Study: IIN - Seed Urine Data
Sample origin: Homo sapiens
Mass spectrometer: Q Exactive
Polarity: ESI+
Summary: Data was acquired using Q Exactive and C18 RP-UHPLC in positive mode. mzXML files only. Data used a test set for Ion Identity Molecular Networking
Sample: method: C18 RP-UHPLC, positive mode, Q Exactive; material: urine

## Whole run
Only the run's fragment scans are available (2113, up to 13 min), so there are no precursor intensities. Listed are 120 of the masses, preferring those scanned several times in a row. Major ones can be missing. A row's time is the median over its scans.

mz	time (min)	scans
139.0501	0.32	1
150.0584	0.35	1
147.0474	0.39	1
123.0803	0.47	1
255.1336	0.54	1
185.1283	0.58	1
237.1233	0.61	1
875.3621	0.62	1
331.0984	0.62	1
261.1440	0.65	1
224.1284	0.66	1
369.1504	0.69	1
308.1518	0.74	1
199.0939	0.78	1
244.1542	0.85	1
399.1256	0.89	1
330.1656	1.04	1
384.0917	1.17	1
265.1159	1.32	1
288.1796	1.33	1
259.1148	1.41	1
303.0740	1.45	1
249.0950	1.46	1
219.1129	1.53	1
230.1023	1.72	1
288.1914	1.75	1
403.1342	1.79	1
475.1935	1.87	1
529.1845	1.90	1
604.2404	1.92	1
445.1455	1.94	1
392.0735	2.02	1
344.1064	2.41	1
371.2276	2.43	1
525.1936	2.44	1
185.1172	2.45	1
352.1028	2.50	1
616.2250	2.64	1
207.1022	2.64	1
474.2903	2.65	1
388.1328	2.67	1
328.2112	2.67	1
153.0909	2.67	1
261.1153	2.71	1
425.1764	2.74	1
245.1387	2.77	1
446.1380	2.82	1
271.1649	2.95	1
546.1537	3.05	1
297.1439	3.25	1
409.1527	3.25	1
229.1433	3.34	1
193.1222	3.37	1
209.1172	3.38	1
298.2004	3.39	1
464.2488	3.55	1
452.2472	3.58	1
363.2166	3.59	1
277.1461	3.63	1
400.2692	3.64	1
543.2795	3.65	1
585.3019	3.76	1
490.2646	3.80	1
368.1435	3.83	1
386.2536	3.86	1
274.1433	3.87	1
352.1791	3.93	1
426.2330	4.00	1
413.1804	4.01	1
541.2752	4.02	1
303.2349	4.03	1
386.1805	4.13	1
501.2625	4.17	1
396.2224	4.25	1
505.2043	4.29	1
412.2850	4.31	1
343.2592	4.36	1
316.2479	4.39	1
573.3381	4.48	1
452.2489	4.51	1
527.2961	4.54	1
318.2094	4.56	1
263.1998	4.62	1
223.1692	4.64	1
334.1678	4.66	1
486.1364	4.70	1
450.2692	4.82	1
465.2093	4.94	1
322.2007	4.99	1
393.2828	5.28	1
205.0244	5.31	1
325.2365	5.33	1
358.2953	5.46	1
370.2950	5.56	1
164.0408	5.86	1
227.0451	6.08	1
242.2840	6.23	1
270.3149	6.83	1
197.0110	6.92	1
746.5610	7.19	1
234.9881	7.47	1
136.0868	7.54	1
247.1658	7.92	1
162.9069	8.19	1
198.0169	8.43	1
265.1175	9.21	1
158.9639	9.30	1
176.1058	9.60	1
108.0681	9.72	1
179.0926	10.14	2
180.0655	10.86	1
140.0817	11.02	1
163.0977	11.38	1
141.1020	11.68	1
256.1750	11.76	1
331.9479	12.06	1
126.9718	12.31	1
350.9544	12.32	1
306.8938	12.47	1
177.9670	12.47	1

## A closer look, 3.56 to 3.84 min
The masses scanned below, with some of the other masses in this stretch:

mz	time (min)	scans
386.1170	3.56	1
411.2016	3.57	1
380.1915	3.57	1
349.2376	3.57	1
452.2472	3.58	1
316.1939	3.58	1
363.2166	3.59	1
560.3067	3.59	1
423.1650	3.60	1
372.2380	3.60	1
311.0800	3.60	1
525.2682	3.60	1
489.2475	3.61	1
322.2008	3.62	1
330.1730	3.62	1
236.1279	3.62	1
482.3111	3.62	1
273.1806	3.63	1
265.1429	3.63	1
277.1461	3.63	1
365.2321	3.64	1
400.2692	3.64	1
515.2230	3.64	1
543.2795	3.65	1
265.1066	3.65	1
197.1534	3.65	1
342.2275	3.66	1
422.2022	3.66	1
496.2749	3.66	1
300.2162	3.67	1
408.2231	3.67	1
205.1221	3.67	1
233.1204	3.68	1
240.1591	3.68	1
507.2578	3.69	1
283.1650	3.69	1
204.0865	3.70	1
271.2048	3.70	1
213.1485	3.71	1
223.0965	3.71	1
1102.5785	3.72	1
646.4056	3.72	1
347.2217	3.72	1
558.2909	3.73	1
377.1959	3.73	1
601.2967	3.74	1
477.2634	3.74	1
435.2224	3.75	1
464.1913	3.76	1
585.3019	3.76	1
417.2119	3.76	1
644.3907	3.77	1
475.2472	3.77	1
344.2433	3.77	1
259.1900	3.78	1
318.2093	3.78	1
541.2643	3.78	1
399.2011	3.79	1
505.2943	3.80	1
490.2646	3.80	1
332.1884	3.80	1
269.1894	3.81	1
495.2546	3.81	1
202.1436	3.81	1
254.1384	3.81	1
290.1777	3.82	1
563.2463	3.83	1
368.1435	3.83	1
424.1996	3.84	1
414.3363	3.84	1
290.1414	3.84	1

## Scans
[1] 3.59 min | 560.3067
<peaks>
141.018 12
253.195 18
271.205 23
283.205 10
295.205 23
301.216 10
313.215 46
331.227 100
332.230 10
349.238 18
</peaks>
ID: Likely formula C27H42O11 ([M+NH4]+, ion C27H46NO11+). (p = 0.92).
Ranked candidates for C27H42O11 [M+NH4]+:
- CC12CCC(OC3OC(C(=O)O)C(O)C(O)C3O)CC1CCC1C2C(O)CC2(C)C1CCC2(O)C(=O)CO: 0.12
- Cortolone-3-glucuronide, CC12CC(OC3OC(C(=O)O)C(O)C(O)C3O)CCC1CCC1C2C(=O)CC2(C)C1CCC2(O)C(O)CO: 0.09
- other: 0.79
Fragment ions:
- 141.018: C6H5O4+
- 253.195: C19H25+
- 271.205: C19H27O+
- 283.205: C20H27O+
- 295.205: C21H27O+
- 301.216: C20H29O2+
- 331.227: C21H31O3+
- 349.238: C21H33O4+

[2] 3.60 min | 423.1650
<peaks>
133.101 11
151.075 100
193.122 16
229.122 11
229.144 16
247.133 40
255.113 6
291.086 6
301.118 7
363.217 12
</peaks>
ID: Composition C21H27O9+; not identified further. (p = 0.98).
Fragment ions:
- 133.101: C10H13+
- 151.075: C9H11O2+
- 193.122: C12H17O2+
- 229.122: C15H17O2+
- 229.144: C12H21O4+
- 247.133: C15H19O3+
- 291.086: C15H15O6+

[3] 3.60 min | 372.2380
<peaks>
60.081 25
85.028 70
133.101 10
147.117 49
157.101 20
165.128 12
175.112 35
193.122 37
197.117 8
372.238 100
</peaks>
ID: Fragments are those of a acylcarnitine. Mass fits CAR 12:2;O2, C19H33NO6, as [M+H]+.
Fragment ions:
- 60.081: C3H10N+
- 85.028: C4H5O2+
- 133.101: C10H13+
- 147.117: C11H15+
- 157.101: C12H13+
- 165.128: C11H17O+
- 175.112: C12H15O+
- 193.122: C12H17O2+
- 197.117: C11H17O3+
- 372.238: C19H34NO6+ (precursor)

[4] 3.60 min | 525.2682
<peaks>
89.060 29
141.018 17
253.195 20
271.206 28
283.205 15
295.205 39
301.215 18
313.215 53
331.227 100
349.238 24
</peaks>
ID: Elutes with scan 1, and together they fit one molecule, C27H42O11, as [M+NH4]+ there and [M+H-H2O]+ here. That would make the ion C27H41O10+.
Ranked candidates:
- CC12CC(=O)C3C(CCC4CC(OC5OC(C(=O)O)C(O)C(O)C5O)CCC43C)C1CCC2C(=O)CO as [M+H]+: 0.17
- Cortolone-3-glucuronide, CC12CC(OC3OC(C(=O)O)C(O)C(O)C3O)CCC1CCC1C2C(=O)CC2(C)C1CCC2(O)C(O)CO as [M+H-H2O]+: 0.11
- CC12CC(=O)C3C(CCC4CC(O)CCC43C)C1CCC2C(=O)COC1OC(C(=O)O)C(O)C(O)C1O as [M+H]+: 0.10
- other: 0.62
Fragment ions:
- 89.060: C4H9O2+
- 141.018: C6H5O4+
- 253.195: C19H25+
- 271.206: C19H27O+
- 283.205: C20H27O+
- 295.205: C21H27O+
- 301.215: C20H29O2+
- 313.215: C21H29O2+
- 331.227: C21H31O3+
- 349.238: C21H33O4+

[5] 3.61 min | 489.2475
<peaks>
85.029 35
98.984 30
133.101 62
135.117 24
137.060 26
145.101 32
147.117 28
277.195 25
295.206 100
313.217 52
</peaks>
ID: Composition C27H37O8+; not identified further. (p = 0.99).
Ranked candidates:
- CC12CC(=O)C3C(CCC4CC(O)CCC43C)C1CCC2C(=O)COC1OC(C(=O)O)C(O)C(O)C1O as [M+H-2H2O]+: 0.13
- C#CC1(OC2OC(C(=O)O)C(O)C(O)C2O)CCC2C3CCC4=CC(=O)CCC4C3CCC21CC as [M+H]+: 0.03
- CC12CC(=O)C3C(CCC4CC(OC5OC(C(=O)O)C(O)C(O)C5O)CCC43C)C1CCC2C(=O)CO as [M+H-2H2O]+: 0.03
- other: 0.81
Fragment ions:
- 85.029: C4H5O2+
- 133.101: C10H13+
- 135.117: C10H15+
- 137.060: C8H9O2+
- 145.101: C11H13+
- 147.117: C11H15+
- 277.195: C21H25+
- 295.206: C21H27O+
- 313.217: C21H29O2+

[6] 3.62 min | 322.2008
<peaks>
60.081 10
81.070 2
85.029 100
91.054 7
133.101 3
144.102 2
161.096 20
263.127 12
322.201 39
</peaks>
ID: Composition C18H28NO4+; not identified further. (p = 1.00).
Fragment ions:
- 60.081: C3H10N+
- 85.029: C4H5O2+
- 91.054: C7H7+
- 161.096: C11H13O+
- 263.127: C15H19O4+ (loss of C3H9N)
- 322.201: C18H28NO4+ (precursor)

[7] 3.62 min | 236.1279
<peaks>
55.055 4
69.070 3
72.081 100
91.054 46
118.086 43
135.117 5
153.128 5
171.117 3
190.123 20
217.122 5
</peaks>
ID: C13H17NO3, [M+H]+: C(NC(=O)Cc1ccccc1)(C(=O)O)C(C)C or an isomer (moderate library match).
Fragment ions:
- 55.055: C4H7+
- 72.081: C4H10N+
- 91.054: C7H7+
- 118.086: C5H12NO2+
- 190.123: C12H16NO+ (loss of CH2O2)

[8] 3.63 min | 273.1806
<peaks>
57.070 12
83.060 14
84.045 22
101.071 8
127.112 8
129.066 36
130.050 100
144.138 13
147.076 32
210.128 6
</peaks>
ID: [M+H]+ of C13H24N2O4; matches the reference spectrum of CCCCCCCC(=O)NC(CCC(N)=O)C(=O)O.
Fragment ions:
- 57.070: C4H9+ (piece *CCCC)
- 83.060: C4H7N2+
- 84.045: C4H6NO+
- 101.071: C4H9N2O+
- 127.112: C8H15O+ (piece *C(=O)CCCCCCC)
- 129.066: C5H9N2O2+
- 130.050: C5H8NO3+ (piece *C(CCC(N)=O)C(=O)O)
- 144.138: C8H18NO+ (piece *NC(=O)CCCCCCC)
- 147.076: C5H11N2O3+ (piece *NC(CCC(N)=O)C(=O)O)

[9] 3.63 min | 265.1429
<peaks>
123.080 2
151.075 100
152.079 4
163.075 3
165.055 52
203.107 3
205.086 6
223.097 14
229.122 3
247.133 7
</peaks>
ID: Tentative: Gamma-CEHC (C15H20O4, [M+H]+), Cc1c(O)cc2c(c1C)OC(C)(CCC(=O)O)CC2, or a close isomer.
Fragment ions:
- 123.080: C8H11O+
- 151.075: C9H11O2+
- 203.107: C13H15O2+ (loss of C2H6O2)
- 229.122: C15H17O2+ (loss of 2 H2O)
- 247.133: C15H19O3+ (loss of H2O)

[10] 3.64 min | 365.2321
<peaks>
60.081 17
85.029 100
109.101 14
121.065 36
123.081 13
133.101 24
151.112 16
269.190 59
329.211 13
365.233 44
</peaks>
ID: Best ion formula, uncertain: C21H33O5+. (p = 0.86).
Fragment ions:
- 85.029: C4H5O2+
- 109.101: C8H13+
- 121.065: C8H9O+
- 123.081: C8H11O+
- 133.101: C10H13+
- 151.112: C10H15O+
- 269.190: C19H25O+
- 329.211: C21H29O3+ (loss of 2 H2O)
- 365.233: C21H33O5+ (precursor)

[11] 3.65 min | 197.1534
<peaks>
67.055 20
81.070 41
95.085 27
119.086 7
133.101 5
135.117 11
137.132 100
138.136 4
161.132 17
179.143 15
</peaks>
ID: Composition C12H21O2+; not identified further. (p = 1.00).
Fragment ions:
- 67.055: C5H7+
- 81.070: C6H9+
- 95.085: C7H11+
- 119.086: C9H11+
- 133.101: C10H13+
- 135.117: C10H15+ (loss of C2H6O2)
- 137.132: C10H17+ (loss of C2H4O2)
- 161.132: C12H17+ (loss of 2 H2O)
- 179.143: C12H19O+ (loss of H2O)

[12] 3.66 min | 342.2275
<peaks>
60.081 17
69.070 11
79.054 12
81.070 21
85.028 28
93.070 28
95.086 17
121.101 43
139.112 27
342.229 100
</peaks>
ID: Level 3: CAR 11:2;O | C18H31NO5 | [M+H]+.
Fragment ions:
- 60.081: C3H10N+
- 69.070: C5H9+
- 79.054: C6H7+
- 81.070: C6H9+
- 85.028: C4H5O2+
- 93.070: C7H9+
- 95.086: C7H11+
- 121.101: C9H13+
- 139.112: C9H15O+
- 342.229: C18H32NO5+ (precursor)

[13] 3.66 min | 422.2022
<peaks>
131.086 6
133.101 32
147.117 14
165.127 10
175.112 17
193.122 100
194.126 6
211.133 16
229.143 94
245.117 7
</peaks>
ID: Likely formula C18H28O10 ([M+NH4]+, ion C18H32NO10+). (p = 0.98).
Fragment ions:
- 131.086: C10H11+
- 133.101: C10H13+
- 147.117: C11H15+
- 165.127: C11H17O+
- 175.112: C12H15O+
- 193.122: C12H17O2+
- 211.133: C12H19O3+
- 229.143: C12H21O4+
- 245.117: C15H17O3+

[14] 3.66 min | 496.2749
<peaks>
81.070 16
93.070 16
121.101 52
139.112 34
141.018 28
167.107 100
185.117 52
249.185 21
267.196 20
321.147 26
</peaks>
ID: Likely formula C22H38O11 ([M+NH4]+, ion C22H42NO11+). (p = 0.97).
Fragment ions:
- 81.070: C6H9+
- 93.070: C7H9+
- 121.101: C9H13+
- 139.112: C9H15O+
- 141.018: C6H5O4+
- 167.107: C10H15O2+
- 185.117: C10H17O3+
- 249.185: C16H25O2+
- 267.196: C16H27O3+

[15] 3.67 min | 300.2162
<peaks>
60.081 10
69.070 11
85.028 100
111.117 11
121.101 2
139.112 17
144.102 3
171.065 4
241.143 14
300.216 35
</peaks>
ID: Fragments are those of a acylcarnitine. Mass fits CAR 9:1, C16H29NO4, as [M+H]+.
Fragment ions:
- 60.081: C3H10N+
- 69.070: C5H9+
- 85.028: C4H5O2+
- 111.117: C8H15+
- 139.112: C9H15O+
- 241.143: C13H21O4+ (loss of C3H9N)
- 300.216: C16H30NO4+ (precursor)

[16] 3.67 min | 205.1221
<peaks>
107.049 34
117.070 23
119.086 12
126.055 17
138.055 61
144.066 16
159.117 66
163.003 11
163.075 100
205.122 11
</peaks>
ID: [M+H-H2O]+ of C13H18O3; probably 2-Hydroxyibuprofen, CC(C(=O)O)c1ccc(CC(C)(C)O)cc1 or a near isomer. (p = 0.78).
Ranked candidates for C13H18O3 [M+H-H2O]+:
- 2-Hydroxyibuprofen, CC(C(=O)O)c1ccc(CC(C)(C)O)cc1: 0.24
- 1-Hydroxyibuprofen, CC(C(=O)O)c1ccc(C(O)C(C)C)cc1: 0.03
- other: 0.73
Fragment ions:
- 107.049: C7H7O+ (loss of C6H10O)
- 117.070: C9H9+ (loss of C4H8O2)
- 119.086: C9H11+ (loss of C4H6O2)
- 159.117: C12H15+ (loss of CH2O2)
- 163.075: C10H11O2+ (loss of C3H6)
- 205.122: C13H17O2+ (precursor)

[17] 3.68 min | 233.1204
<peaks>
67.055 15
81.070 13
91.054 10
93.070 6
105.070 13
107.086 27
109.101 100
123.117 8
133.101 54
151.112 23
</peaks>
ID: Ranked ion formulas (unconfirmed): C11H21O3S+, score 0.78. If C11H21O3S+: peaks explained: 151.112 C10H15O+, 133.101 C10H13+, 123.117 C9H15+, 109.101 C8H13+, 107.086 C8H11+, 105.070 C8H9+, 93.070 C7H9+, 91.054 C7H7+, 81.070 C6H9+, 67.055 C5H7+. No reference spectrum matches.

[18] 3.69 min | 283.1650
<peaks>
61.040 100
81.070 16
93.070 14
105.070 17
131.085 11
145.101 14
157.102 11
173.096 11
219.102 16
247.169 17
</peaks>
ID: Fragments with one fitting formula: 145.101 C11H13+, 131.085 C10H11+, 105.070 C8H9+, 93.070 C7H9+, 81.070 C6H9+. Ranked ion formulas (unconfirmed): C14H23N2O4+, score 0.32. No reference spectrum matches.

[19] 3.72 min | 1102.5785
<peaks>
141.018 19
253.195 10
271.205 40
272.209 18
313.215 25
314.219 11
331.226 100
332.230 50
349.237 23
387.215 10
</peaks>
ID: Likely formula C27H42O11 ([2M+NH4]+, ion C54H88NO22+). This ion alone may not settle the call. (p = 0.87).
Fragment ions:
- 141.018: C6H5O4+
- 253.195: C19H25+
- 271.205: C19H27O+
- 313.215: C21H29O2+
- 331.226: C21H31O3+
- 349.237: C21H33O4+
- 387.215: C23H31O5+

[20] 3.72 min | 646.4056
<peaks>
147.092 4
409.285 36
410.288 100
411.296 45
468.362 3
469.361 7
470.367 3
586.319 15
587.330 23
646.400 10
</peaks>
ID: Ranked ion formulas (unconfirmed): C35H56N3O8+, score 0.27. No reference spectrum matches.

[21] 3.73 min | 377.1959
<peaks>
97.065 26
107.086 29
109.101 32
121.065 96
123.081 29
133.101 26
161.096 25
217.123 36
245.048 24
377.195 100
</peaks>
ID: Likely formula C21H28O6 ([M+H]+, ion C21H29O6+). (p = 0.81).
Ranked candidates for C21H28O6 [M+H]+:
- 18-Oxocortisol, CC12CCC(=O)C=C1CCC1C2C(O)CC2(C=O)C1CCC2(O)C(=O)CO: 0.14
- CC12CC(C=O)C(=O)C=C1CCC1C2C(O)CC2(C)C1CCC2(O)C(=O)O: 0.14
- other: 0.72
Fragment ions:
- 97.065: C6H9O+
- 107.086: C8H11+
- 109.101: C8H13+
- 121.065: C8H9O+
- 123.081: C8H11O+
- 133.101: C10H13+
- 161.096: C11H13O+
- 217.123: C14H17O2+
- 377.195: C21H29O6+ (precursor)

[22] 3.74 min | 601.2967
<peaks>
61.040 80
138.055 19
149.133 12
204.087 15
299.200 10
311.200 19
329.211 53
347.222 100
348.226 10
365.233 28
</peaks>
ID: Fragments with one fitting formula: 149.133 C11H17+, 138.055 C7H8NO2+. Ranked ion formulas (unconfirmed): C28H45N2O12+, score 0.23. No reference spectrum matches.

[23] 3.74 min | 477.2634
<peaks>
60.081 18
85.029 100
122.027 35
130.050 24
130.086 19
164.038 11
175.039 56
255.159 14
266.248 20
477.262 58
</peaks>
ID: Best ion formula, uncertain: C22H41N2O7S+. (p = 0.72).
Fragment ions:
- 60.081: C3H10N+
- 85.029: C4H5O2+
- 122.027: C3H8NO2S+
- 130.050: C5H8NO3+
- 130.086: C6H12NO2+
- 164.038: C5H10NO3S+
- 175.039: C10H7O3+
- 255.159: C14H23O4+
- 266.248: C17H32NO+
- 477.262: C22H41N2O7S+ (precursor)

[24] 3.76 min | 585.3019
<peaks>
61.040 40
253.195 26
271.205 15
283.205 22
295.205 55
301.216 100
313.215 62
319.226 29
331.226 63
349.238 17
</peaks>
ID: Ranked ion formulas (unconfirmed): C28H45N2O11+, score 0.31. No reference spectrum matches.

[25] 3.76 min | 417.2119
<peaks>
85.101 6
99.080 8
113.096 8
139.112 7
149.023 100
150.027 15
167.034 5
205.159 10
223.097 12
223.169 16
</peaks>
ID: Best ion formula, uncertain: C20H33O9+. (p = 0.81).
Fragment ions:
- 85.101: C6H13+
- 99.080: C6H11O+
- 113.096: C7H13O+
- 139.112: C9H15O+
- 149.023: C8H5O3+
- 167.034: C8H7O4+
- 205.159: C14H21O+
- 223.097: C12H15O4+
- 223.169: C14H23O2+

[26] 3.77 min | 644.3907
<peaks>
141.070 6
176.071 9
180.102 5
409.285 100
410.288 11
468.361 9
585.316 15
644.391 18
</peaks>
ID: Mass differences fit C3H9N to 585.316. Fragments with one fitting formula: 141.070 C11H9+. Ranked ion formulas (unconfirmed): C35H54N3O8+, score 0.30. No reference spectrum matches.

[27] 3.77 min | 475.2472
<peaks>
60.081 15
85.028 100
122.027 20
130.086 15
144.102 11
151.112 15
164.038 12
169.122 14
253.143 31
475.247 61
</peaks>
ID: Likely formula C22H38N2O7S ([M+H]+, ion C22H39N2O7S+). (p = 0.79).
Ranked candidates for C22H38N2O7S [M+H]+:
- CCCCCC=CC(CC(=O)OC(CC(=O)[O-])C[N+](C)(C)C)SCC(NC(C)=O)C(=O)O (in silico): 0.15
- other: 0.85
Fragment ions:
- 60.081: C3H10N+
- 85.028: C4H5O2+
- 122.027: C3H8NO2S+
- 130.086: C6H12NO2+
- 144.102: C7H14NO2+
- 151.112: C10H15O+
- 164.038: C5H10NO3S+
- 169.122: C10H17O2+
- 253.143: C14H21O4+
- 475.247: C22H39N2O7S+ (precursor)

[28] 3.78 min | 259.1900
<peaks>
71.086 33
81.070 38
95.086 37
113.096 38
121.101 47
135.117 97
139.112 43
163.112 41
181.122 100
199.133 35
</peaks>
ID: Best ion formula, uncertain: C14H27O4+. (p = 0.59).
Fragment ions:
- 71.086: C5H11+
- 81.070: C6H9+
- 95.086: C7H11+
- 113.096: C7H13O+
- 121.101: C9H13+
- 135.117: C10H15+
- 139.112: C9H15O+
- 163.112: C11H15O+
- 181.122: C11H17O2+
- 199.133: C11H19O3+ (loss of C3H8O)

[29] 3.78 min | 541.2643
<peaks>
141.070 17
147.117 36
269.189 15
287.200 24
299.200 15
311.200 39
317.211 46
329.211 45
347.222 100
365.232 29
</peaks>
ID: [M+H]+ of C27H40O11; a weak lead is CC12CCC(OC3OC(C(=O)O)C(O)C(O)C3O)CC1CCC1C2C(=O)CC2(C)C1CCC2(O)C(=O)CO or something close to it. (p = 0.51). Class: Steroids and steroid derivatives.
Ranked candidates for C27H40O11 [M+H]+:
- CC12CCC(OC3OC(C(=O)O)C(O)C(O)C3O)CC1CCC1C2C(=O)CC2(C)C1CCC2(O)C(=O)CO: 0.33
- CC12CCC(O)CC1CCC1C2C(=O)CC2(C)C1CCC2(O)C(=O)COC1OC(C(=O)O)C(O)C(O)C1O: 0.23
- other: 0.44
Fragment ions:
- 141.070: C11H9+
- 147.117: C11H15+
- 269.189: C19H25O+
- 287.200: C19H27O2+
- 299.200: C20H27O2+
- 311.200: C21H27O2+
- 317.211: C20H29O3+
- 329.211: C21H29O3+
- 347.222: C21H31O4+
- 365.232: C21H33O5+

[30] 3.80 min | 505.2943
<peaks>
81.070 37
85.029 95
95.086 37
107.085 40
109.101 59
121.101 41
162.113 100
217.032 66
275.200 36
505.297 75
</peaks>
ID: Fragments with one fitting formula: 162.113 C7H16NO3+, 121.101 C9H13+, 109.101 C8H13+, 107.085 C8H11+, 95.086 C7H11+, 85.029 C4H5O2+, 81.070 C6H9+. Ranked ion formulas (unconfirmed): C24H45N2O7S+, score 0.17. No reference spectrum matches.

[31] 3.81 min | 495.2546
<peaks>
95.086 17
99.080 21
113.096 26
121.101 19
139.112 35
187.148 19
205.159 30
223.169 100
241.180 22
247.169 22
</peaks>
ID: Fragments with one fitting formula: 139.112 C9H15O+, 121.101 C9H13+, 113.096 C7H13O+, 99.080 C6H11O+, 95.086 C7H11+. Ranked ion formulas (unconfirmed): C21H39N2O11+, score 0.45. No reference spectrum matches.

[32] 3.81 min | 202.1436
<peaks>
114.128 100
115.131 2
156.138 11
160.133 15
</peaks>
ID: Likely N-Acetylaminooctanoic acid, CCCCCCC(NC(C)=O)C(=O)O (C10H19NO3, [M+H]+). (p = 0.73).
Ranked candidates for C10H19NO3 [M+H]+:
- N-Acetylaminooctanoic acid, CCCCCCC(NC(C)=O)C(=O)O: 0.73
- other: 0.27
Fragment ions:
- 114.128: C7H16N+ (loss of C3H4O3)
- 156.138: C9H18NO+ (loss of CH2O2)
- 160.133: C8H18NO2+ (loss of C2H2O)

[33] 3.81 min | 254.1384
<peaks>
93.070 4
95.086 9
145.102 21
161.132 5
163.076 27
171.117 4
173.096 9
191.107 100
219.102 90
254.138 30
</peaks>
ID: Likely Ibuprofen carboxy acid, CC(Cc1ccc(C(C)C(=O)O)cc1)C(=O)O (C13H16O4, [M+NH4]+). (p = 0.90). Class: Phenylpropanoic acids.
Ranked candidates for C13H16O4 [M+NH4]+:
- Ibuprofen carboxy acid, CC(Cc1ccc(C(C)C(=O)O)cc1)C(=O)O: 0.90
- other: 0.10
Fragment ions:
- 93.070: C7H9+
- 95.086: C7H11+
- 145.102: C11H13+
- 161.132: C12H17+ (loss of CH3NO4)
- 163.076: C10H11O2+ (loss of C3H9NO2)
- 173.096: C12H13O+
- 191.107: C12H15O2+ (loss of CH5NO2)
- 219.102: C13H15O3+ (loss of H2O + NH3)
- 254.138: C13H20NO4+ (precursor)

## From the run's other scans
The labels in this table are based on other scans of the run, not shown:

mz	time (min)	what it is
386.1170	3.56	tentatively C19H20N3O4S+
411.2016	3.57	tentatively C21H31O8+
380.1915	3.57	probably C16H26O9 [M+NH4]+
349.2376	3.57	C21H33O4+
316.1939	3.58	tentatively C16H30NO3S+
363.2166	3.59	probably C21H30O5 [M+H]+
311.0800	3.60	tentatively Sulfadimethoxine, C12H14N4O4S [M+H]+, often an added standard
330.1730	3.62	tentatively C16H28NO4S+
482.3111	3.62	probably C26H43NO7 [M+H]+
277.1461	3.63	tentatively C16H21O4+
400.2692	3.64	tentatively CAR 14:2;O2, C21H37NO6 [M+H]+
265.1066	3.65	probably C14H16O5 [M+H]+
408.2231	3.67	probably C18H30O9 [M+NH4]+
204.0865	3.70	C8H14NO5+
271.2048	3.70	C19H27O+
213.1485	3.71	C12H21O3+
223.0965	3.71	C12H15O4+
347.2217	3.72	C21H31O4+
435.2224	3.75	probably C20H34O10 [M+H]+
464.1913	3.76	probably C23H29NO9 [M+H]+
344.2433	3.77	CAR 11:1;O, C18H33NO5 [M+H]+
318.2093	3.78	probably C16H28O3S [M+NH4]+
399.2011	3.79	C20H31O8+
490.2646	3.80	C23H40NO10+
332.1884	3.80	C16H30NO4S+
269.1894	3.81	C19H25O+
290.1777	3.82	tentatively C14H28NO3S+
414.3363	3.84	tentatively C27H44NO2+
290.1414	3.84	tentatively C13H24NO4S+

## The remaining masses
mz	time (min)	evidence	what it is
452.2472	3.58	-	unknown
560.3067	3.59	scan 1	probably C27H42O11 [M+NH4]+
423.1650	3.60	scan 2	C21H27O9+
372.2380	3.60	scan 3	CAR 12:2;O2, C19H33NO6 [M+H]+
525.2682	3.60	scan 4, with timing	probably [M+H-H2O]+ of the molecule that gives 560.3067 (C27H42O11)
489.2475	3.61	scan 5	C27H37O8+
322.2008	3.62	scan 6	C18H28NO4+
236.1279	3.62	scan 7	tentatively CC(C)C(NC(=O)Cc1ccccc1)C(=O)O or an isomer, C13H17NO3 [M+H]+
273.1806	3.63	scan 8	putatively CCCCCCCC(=O)NC(CCC(N)=O)C(=O)O, C13H24N2O4 [M+H]+
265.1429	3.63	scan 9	tentatively Gamma-CEHC or an isomer, C15H20O4 [M+H]+
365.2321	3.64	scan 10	tentatively C21H33O5+
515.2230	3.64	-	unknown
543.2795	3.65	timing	probably [M+H]+ of the molecule that gives 560.3067 (C27H42O11)
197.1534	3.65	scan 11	C12H21O2+
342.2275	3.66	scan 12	CAR 11:2;O, C18H31NO5 [M+H]+
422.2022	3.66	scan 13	probably C18H28O10 [M+NH4]+
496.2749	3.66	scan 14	probably C22H38O11 [M+NH4]+
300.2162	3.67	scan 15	CAR 9:1, C16H29NO4 [M+H]+
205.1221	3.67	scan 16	likely 2-Hydroxyibuprofen or an isomer, C13H18O3 [M+H-H2O]+
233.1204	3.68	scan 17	unknown
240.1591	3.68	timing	probably [M+NH4]+ of the molecule that gives 205.1221 (likely 2-Hydroxyibuprofen or an isomer)
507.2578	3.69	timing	probably [M+H-2H2O]+ of the molecule that gives 1102.5785 (C27H42O11)
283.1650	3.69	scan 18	unknown
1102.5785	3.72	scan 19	probably C27H42O11 [2M+NH4]+
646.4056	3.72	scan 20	unknown
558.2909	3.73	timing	probably [M+NH4]+ of the molecule that gives 541.2643 (C27H40O11)
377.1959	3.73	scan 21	probably C21H28O6 [M+H]+
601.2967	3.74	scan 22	unknown
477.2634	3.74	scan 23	tentatively C22H41N2O7S+
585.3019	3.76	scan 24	unknown
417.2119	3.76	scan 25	tentatively C20H33O9+
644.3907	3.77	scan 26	unknown
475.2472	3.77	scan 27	probably C22H38N2O7S [M+H]+
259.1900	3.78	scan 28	tentatively C14H27O4+
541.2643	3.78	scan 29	tentatively CC12CCC(OC3OC(C(=O)O)C(O)C(O)C3O)CC1CCC1C2C(=O)CC2(C)C1CCC2(O)C(=O)CO or an isomer, C27H40O11 [M+H]+
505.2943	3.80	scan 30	unknown
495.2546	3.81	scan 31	unknown
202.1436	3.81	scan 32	likely N-Acetylaminooctanoic acid, C10H19NO3 [M+H]+
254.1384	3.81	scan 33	likely Ibuprofen carboxy acid, C13H16O4 [M+NH4]+
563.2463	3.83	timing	probably [M+Na]+ of the molecule that gives 541.2643 (C27H40O11)
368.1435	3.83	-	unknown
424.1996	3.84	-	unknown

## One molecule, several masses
- At 3.59 min, 3 masses probably come from one molecule, C27H42O11: 560.3067 [M+NH4]+, 543.2795 [M+H]+ and 525.2682 [M+H-H2O]+.
- At 3.67 min, 2 masses probably come from one molecule, likely 2-Hydroxyibuprofen or an isomer (C13H18O3): 205.1221 [M+H-H2O]+ and 240.1591 [M+NH4]+.
- At 3.72 min, 2 masses probably come from one molecule, C27H42O11: 1102.5785 [2M+NH4]+ and 507.2578 [M+H-2H2O]+.
- At 3.78 min, 3 masses probably come from one molecule, tentatively CC12CCC(OC3OC(C(=O)O)C(O)C(O)C3O)CC1CCC1C2C(=O)CC2(C)C1CCC2(O)C(=O)CO or an isomer (C27H40O11): 541.2643 [M+H]+, 563.2463 [M+Na]+ and 558.2909 [M+NH4]+.